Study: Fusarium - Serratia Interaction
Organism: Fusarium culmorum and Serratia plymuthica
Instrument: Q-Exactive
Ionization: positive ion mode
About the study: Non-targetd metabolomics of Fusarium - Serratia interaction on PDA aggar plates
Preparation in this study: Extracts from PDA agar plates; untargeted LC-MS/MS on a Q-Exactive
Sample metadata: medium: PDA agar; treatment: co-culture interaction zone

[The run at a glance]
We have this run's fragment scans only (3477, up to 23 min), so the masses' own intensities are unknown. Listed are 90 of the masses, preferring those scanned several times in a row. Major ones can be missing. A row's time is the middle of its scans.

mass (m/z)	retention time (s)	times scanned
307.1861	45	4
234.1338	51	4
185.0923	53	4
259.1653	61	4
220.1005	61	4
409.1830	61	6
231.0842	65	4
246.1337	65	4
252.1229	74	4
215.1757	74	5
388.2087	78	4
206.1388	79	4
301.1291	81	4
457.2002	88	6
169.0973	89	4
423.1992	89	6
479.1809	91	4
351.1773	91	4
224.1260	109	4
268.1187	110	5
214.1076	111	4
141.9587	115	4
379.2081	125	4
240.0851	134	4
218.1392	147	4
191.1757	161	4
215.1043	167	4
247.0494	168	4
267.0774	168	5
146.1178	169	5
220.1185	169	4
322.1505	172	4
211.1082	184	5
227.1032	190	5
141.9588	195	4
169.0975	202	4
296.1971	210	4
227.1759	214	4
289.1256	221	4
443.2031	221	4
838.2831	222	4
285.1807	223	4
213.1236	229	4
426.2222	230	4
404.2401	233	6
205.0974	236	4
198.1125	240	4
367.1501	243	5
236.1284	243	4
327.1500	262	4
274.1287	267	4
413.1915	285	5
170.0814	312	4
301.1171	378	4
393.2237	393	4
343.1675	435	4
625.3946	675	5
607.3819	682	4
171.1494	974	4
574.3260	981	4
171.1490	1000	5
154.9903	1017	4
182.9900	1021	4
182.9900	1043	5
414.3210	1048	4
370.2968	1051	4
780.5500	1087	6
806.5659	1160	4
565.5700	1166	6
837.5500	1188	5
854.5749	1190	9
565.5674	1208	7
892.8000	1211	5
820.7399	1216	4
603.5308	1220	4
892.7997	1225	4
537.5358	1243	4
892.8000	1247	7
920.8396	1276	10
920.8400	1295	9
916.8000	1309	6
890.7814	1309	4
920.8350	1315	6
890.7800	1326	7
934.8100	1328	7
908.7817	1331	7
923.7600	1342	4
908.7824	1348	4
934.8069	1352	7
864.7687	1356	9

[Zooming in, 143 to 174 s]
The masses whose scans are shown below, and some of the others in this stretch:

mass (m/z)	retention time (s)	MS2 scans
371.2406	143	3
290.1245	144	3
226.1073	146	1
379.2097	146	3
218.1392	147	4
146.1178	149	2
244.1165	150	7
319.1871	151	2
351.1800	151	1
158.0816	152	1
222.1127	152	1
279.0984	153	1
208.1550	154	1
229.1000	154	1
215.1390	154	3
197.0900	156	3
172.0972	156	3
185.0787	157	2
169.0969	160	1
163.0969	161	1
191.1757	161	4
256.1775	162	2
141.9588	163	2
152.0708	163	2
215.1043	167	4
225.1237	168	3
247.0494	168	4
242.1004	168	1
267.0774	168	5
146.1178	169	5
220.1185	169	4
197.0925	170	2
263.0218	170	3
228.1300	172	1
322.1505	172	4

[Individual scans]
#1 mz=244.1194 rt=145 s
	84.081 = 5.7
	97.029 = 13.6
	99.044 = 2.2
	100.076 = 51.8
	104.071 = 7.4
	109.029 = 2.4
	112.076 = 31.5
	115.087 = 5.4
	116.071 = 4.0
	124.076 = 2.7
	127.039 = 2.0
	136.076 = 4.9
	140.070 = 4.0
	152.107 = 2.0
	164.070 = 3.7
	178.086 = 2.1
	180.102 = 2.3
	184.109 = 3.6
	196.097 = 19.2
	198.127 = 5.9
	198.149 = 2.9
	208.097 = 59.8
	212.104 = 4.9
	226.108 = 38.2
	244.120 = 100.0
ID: The ion is C11H18NO5+. Likely class: Organooxygen compounds.
Peaks:
- 84.081: C5H10N+
- 97.029: C5H5O2+
- 100.076: C5H10NO+
- 104.071: C4H10NO2+
- 112.076: C6H10NO+
- 116.071: C5H10NO2+
- 124.076: C7H10NO+
- 136.076: C8H10NO+
- 140.070: C7H10NO2+
- 164.070: C9H10NO2+
- 196.097: C10H14NO3+ (loss of CH4O2)
- 208.097: C11H14NO3+ (loss of 2 H2O)
- 226.108: C11H16NO4+ (loss of H2O)
- 244.120: C11H18NO5+ (precursor)
Structure candidates for C11H19NO6 [M+H-H2O]+, most likely first:
- 0.09 O=C1CCCCN1CC1(O)OC(CO)C(O)C1O (in silico)
- 0.04 O=C1CCCCN1CC1(O)OCC(O)C(O)C1O (in silico)
- 0.87 something else

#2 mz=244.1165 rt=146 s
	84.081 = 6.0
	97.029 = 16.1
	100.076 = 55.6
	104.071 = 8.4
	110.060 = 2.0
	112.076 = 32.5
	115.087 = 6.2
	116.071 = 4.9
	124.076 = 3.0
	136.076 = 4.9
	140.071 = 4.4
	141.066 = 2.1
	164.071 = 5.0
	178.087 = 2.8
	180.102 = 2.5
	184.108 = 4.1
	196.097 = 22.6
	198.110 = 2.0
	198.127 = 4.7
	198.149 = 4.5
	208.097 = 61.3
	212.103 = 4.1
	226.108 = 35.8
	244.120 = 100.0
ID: The ion is C11H18NO5+. Likely class: Organooxygen compounds.
Peaks:
- 84.081: C5H10N+
- 97.029: C5H5O2+
- 100.076: C5H10NO+
- 104.071: C4H10NO2+
- 112.076: C6H10NO+
- 116.071: C5H10NO2+
- 124.076: C7H10NO+
- 136.076: C8H10NO+
- 140.071: C7H10NO2+
- 164.071: C9H10NO2+
- 178.087: C10H12NO2+
- 180.102: C10H14NO2+ (loss of CH2O2 + H2O)
- 196.097: C10H14NO3+ (loss of CH4O2)
- 208.097: C11H14NO3+ (loss of 2 H2O)
- 226.108: C11H16NO4+ (loss of H2O)
- 244.120: C11H18NO5+ (precursor)
Structure candidates for C11H19NO6 [M+H-H2O]+, most likely first:
- 0.09 O=C1CCCCN1CC1(O)OC(CO)C(O)C1O (in silico)
- 0.04 O=C1CCCCN1CC1(O)OCC(O)C(O)C1O (in silico)
- 0.87 something else

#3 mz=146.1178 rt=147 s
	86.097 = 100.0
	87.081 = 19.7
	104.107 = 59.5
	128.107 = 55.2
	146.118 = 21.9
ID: The ion is C7H16NO2+.
Peaks:
- 86.097: C5H12N+ (loss of C2H4O2)
- 87.081: C5H11O+ (loss of C2H5NO)
- 104.107: C5H14NO+ (loss of C2H2O)
- 128.107: C7H14NO+ (loss of H2O)
- 146.118: C7H16NO2+ (precursor)

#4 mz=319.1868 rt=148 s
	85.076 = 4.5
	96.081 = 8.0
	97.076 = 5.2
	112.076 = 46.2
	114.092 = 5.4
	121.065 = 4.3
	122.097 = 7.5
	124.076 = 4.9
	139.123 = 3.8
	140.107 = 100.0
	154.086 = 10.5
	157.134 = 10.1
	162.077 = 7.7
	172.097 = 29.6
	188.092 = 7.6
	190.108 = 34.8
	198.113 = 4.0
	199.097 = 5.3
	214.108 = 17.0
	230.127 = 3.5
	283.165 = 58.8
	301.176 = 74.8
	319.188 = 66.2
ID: C14H27N2O6+; most likely C14H26N2O6 as [M+H]+. No structure assigned.
Peaks:
- 85.076: C4H9N2+
- 96.081: C6H10N+
- 97.076: C5H9N2+
- 112.076: C6H10NO+
- 114.092: C6H12NO+
- 121.065: C8H9O+
- 122.097: C8H12N+
- 124.076: C7H10NO+
- 140.107: C8H14NO+
- 154.086: C8H12NO2+
- 157.134: C8H17N2O+
- 162.077: C6H12NO4+
- 172.097: C8H14NO3+
- 188.092: C8H14NO4+
- 190.108: C8H16NO4+
- 199.097: C10H15O4+
- 214.108: C10H16NO4+
- 283.165: C14H23N2O4+ (loss of 2 H2O)
- 301.176: C14H25N2O5+ (loss of H2O)
- 319.188: C14H27N2O6+ (precursor)

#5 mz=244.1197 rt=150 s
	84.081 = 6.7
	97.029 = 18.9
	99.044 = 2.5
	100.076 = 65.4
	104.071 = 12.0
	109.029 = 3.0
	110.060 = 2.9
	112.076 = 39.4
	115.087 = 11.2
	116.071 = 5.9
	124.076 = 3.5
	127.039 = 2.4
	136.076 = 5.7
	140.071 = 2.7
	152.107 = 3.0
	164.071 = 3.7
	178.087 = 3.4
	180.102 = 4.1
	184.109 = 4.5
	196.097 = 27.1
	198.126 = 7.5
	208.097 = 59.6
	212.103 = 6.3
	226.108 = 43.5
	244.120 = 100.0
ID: Low-mass fragments fit 136.076 C8H10NO+, 116.071 C5H10NO2+, 115.087 C5H11N2O+, 104.071 C4H10NO2+, 97.029 C5H5O2+, 84.081 C5H10N+. Formula: undetermined. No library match.

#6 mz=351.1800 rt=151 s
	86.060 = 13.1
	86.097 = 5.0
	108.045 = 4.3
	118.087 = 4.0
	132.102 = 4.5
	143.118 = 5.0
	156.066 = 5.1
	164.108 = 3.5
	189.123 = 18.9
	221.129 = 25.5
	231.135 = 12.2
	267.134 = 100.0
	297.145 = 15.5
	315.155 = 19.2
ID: Low-mass fragments fit 156.066 C7H10NO3+, 143.118 C7H15N2O+, 86.060 C4H8NO+. Formula: undetermined. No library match.

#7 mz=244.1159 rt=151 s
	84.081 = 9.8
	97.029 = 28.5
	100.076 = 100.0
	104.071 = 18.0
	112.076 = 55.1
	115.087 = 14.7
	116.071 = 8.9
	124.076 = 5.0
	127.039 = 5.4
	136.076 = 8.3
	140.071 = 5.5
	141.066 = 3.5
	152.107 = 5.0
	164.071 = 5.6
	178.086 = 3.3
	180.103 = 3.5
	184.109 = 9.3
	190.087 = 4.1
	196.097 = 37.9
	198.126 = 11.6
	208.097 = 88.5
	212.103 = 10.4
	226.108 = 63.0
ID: Low-mass fragments fit 116.071 C5H10NO2+, 115.087 C5H11N2O+, 104.071 C4H10NO2+, 84.081 C5H10N+. Formula: undetermined. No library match.

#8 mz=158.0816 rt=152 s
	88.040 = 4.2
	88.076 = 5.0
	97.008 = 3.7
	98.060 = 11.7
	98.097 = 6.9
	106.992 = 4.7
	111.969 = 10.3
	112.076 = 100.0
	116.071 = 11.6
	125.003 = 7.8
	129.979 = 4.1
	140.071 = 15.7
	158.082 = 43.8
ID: C7H12NO3+; most likely C7H11NO3 as [M+H]+. No structure assigned.
Peaks:
- 88.040: C3H6NO2+ (loss of C4H6O)
- 88.076: C4H10NO+ (loss of C3H2O2)
- 98.060: C5H8NO+ (loss of C2H4O2)
- 112.076: C6H10NO+ (loss of CH2O2)
- 116.071: C5H10NO2+ (loss of C2H2O)
- 140.071: C7H10NO2+ (loss of H2O)
- 158.082: C7H12NO3+ (precursor)
Structure candidates for C7H11NO3 [M+H]+, most likely first:
- 0.17 N-acetylproline, CC(=O)N1CCCC1C(=O)O
- 0.83 something else

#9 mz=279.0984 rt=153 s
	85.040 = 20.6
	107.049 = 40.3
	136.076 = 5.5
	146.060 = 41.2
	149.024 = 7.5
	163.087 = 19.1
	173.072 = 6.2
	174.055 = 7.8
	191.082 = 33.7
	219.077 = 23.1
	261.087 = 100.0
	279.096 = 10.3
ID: C13H15N2O5+; most likely C13H14N2O5 as [M+H]+. No structure assigned. Likely class: Carboxylic acids and derivatives.
Peaks:
- 85.040: C3H5N2O+
- 107.049: C7H7O+
- 136.076: C8H10NO+
- 146.060: C9H8NO+
- 149.024: C8H5O3+
- 163.087: C9H11N2O+
- 173.072: C10H9N2O+
- 174.055: C10H8NO2+
- 191.082: C10H11N2O2+ (loss of C3H4O3)
- 219.077: C11H11N2O3+ (loss of C2H4O2)
- 261.087: C13H13N2O4+ (loss of H2O)
- 279.096: C13H15N2O5+ (precursor)
Structure candidates for C13H14N2O5 [M+H]+, most likely first:
- 0.19 O=C(O)CC1NC(=O)C(Cc2ccc(O)cc2)NC1=O (in silico)
- 0.81 something else

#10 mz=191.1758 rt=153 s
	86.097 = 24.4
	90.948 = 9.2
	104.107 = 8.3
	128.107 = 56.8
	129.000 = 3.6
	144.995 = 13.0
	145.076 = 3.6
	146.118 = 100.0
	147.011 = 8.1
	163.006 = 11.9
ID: C9H23N2O2+; most likely C9H19NO2 as [M+NH4]+. No structure assigned.
Peaks:
- 86.097: C5H12N+
- 104.107: C5H14NO+ (loss of C4H9NO)
- 128.107: C7H14NO+
- 146.118: C7H16NO2+ (loss of C2H7N)

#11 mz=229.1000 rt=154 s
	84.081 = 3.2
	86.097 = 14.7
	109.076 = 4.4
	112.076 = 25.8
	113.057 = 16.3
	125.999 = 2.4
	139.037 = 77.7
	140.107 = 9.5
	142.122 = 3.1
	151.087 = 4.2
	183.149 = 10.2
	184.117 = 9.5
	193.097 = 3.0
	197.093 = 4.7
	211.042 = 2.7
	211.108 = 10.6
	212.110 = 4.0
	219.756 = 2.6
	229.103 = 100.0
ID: Low-mass fragments fit 140.107 C8H14NO+, 112.076 C6H10NO+, 109.076 C6H9N2+, 86.097 C5H12N+. Often a marker: 86.097 (leucine or isoleucine immonium); isomers are possible. Formula: undetermined. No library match.

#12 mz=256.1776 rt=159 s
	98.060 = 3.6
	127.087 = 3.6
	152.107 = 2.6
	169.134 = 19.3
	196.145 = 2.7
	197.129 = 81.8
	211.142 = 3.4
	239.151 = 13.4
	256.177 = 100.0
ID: C11H22N5O2+; most likely C11H21N5O2 as [M+H]+. No structure assigned. Likely class: Carboxylic acids and derivatives.
Peaks:
- 98.060: C5H8NO+
- 127.087: C6H11N2O+
- 169.134: C9H17N2O+ (loss of C2H5N3O)
- 197.129: C10H17N2O2+ (loss of CH5N3)
- 239.151: C11H19N4O2+ (loss of NH3)
- 256.177: C11H22N5O2+ (precursor)
Structure candidates for C11H21N5O2 [M+H]+, most likely first:
- 0.15 CC(C)C1NC(=O)C(CCCNC(=N)N)NC1=O (in silico)
- 0.03 CC1CC(C(N)=O)NC(=O)C1CCCN=C(N)N
- 0.03 CC1CC(NC(=O)CCCCN=C(N)N)C(=O)N1
- 0.79 something else

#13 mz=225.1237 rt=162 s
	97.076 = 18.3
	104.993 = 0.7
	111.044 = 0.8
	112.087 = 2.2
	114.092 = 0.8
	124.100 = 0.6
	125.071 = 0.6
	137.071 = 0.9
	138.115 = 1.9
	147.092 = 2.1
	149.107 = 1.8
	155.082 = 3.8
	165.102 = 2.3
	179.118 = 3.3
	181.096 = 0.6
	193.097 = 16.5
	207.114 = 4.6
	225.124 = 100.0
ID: C11H17N2O3+; most likely C11H16N2O3 as [M+H]+. No structure assigned.
Peaks:
- 97.076: C5H9N2+
- 111.044: C6H7O2+
- 114.092: C6H12NO+
- 137.071: C7H9N2O+ (loss of C4H8O2)
- 147.092: C9H11N2+ (loss of C2H6O3)
- 149.107: C9H13N2+ (loss of C2H4O3)
- 155.082: C7H11N2O2+ (loss of C4H6O)
- 165.102: C9H13N2O+ (loss of C2H4O2)
- 179.118: C10H15N2O+ (loss of CH2O2)
- 193.097: C10H13N2O2+ (loss of CH4O)
- 207.114: C11H15N2O2+ (loss of H2O)
- 225.124: C11H17N2O3+ (precursor)

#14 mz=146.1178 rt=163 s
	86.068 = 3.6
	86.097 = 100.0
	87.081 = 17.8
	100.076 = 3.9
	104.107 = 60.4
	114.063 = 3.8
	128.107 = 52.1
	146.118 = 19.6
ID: The ion is C7H16NO2+.
Peaks:
- 86.097: C5H12N+ (loss of C2H4O2)
- 87.081: C5H11O+ (loss of C2H5NO)
- 104.107: C5H14NO+ (loss of C2H2O)
- 128.107: C7H14NO+ (loss of H2O)
- 146.118: C7H16NO2+ (precursor)

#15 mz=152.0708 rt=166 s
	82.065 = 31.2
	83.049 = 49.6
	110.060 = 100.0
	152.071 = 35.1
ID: The ion is C8H10NO2+.
Peaks:
- 82.065: C5H8N+ (loss of C3H2O2)
- 83.049: C5H7O+ (loss of C3H3NO)
- 110.060: C6H8NO+ (loss of C2H2O)
- 152.071: C8H10NO2+ (precursor)
Structure candidates, most likely first:
- 0.16 CC(=O)NCc1ccc(CO)o1 as [M+H-H2O]+ (in silico)
- 0.08 N-[(E)-2-(furan-2-yl)ethenyl]acetamide, CC(=O)NC=Cc1ccco1 as [M+H]+
- 0.04 N-[(E)-2-(furan-3-yl)ethenyl]acetamide, CC(=O)NC=Cc1ccoc1 as [M+H]+
- 0.72 something else

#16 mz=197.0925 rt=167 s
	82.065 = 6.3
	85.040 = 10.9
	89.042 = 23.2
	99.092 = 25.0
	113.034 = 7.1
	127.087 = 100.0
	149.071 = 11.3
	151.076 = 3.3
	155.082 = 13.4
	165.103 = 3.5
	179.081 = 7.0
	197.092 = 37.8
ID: The ion is C9H13N2O3+.
Peaks:
- 82.065: C5H8N+
- 85.040: C3H5N2O+
- 99.092: C5H11N2+ (loss of C4H2O3)
- 113.034: C4H5N2O2+ (loss of C5H8O)
- 127.087: C6H11N2O+ (loss of C3H2O2)
- 149.071: C8H9N2O+ (loss of CH4O2)
- 155.082: C7H11N2O2+ (loss of C2H2O)
- 179.081: C9H11N2O2+ (loss of H2O)
- 197.092: C9H13N2O3+ (precursor)

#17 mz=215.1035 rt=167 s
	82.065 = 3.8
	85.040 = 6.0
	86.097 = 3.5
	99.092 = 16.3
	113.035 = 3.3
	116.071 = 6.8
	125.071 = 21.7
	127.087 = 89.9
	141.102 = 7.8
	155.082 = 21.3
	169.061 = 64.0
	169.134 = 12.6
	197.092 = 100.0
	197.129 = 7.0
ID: C9H15N2O4+; most likely C9H14N2O4 as [M+H]+. No structure assigned.
Peaks:
- 85.040: C3H5N2O+
- 99.092: C5H11N2+
- 116.071: C5H10NO2+ (loss of C4H5NO2)
- 125.071: C6H9N2O+ (loss of C3H6O3)
- 127.087: C6H11N2O+ (loss of C3H4O3)
- 141.102: C7H13N2O+ (loss of C2H2O3)
- 155.082: C7H11N2O2+ (loss of C2H4O2)
- 169.061: C7H9N2O3+ (loss of C2H6O)
- 197.092: C9H13N2O3+ (loss of H2O)
Structure candidates for C9H14N2O4 [M+H]+, most likely first:
- 0.16 Cairomycin A, CC(C)C1NC(=O)C(CC(=O)O)NC1=O
- 0.84 something else

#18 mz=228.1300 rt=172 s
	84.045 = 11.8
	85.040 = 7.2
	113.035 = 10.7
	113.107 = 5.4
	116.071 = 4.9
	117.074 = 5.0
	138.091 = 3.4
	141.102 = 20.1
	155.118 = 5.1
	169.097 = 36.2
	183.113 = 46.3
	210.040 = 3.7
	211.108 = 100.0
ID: Low-mass fragments fit 155.118 C8H15N2O+, 113.107 C6H13N2+. Formula: undetermined. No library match.

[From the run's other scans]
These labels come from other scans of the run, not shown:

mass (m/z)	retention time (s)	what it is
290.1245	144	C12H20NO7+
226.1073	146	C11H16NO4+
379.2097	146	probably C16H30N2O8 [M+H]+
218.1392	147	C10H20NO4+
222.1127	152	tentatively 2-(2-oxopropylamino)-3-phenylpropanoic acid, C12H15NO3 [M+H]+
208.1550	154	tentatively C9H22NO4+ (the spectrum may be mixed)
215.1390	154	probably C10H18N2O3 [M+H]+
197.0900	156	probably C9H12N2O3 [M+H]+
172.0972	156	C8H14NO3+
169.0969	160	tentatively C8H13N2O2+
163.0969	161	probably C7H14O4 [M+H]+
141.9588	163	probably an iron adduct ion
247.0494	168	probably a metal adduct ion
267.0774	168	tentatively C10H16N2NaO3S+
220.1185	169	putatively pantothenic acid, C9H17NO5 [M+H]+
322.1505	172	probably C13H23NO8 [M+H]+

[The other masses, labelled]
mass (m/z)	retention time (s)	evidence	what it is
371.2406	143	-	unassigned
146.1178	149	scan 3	C7H16NO2+
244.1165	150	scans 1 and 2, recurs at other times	C11H18NO5+ (perhaps background, or a peak's tail)
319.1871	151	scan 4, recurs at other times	probably C14H26N2O6 [M+H]+ (perhaps background, or a peak's tail)
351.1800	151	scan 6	unassigned
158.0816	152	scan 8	probably C7H11NO3 [M+H]+
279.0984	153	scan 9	probably C13H14N2O5 [M+H]+
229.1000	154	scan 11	unassigned
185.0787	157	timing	probably [M+Na]+ of the molecule that gives 163.0969 (C7H14O4)
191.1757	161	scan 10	probably C9H19NO2 [M+NH4]+
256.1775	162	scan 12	probably C11H21N5O2 [M+H]+
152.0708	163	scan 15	C8H10NO2+
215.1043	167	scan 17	probably C9H14N2O4 [M+H]+
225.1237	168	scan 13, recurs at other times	probably C11H16N2O3 [M+H]+ (perhaps background, or a peak's tail)
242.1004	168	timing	probably [M+Na]+ of the molecule that gives 220.1185 (putatively pantothenic acid)
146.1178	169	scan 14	C7H16NO2+
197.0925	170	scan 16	C9H13N2O3+
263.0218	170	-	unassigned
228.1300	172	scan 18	unassigned

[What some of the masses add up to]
- At 161 s, 2 masses probably come from one molecule, C7H14O4: 163.0969 [M+H]+ and 185.0787 [M+Na]+.
- At 169 s, 2 masses probably come from one molecule, putatively pantothenic acid (C9H17NO5): 220.1185 [M+H]+ and 242.1004 [M+Na]+.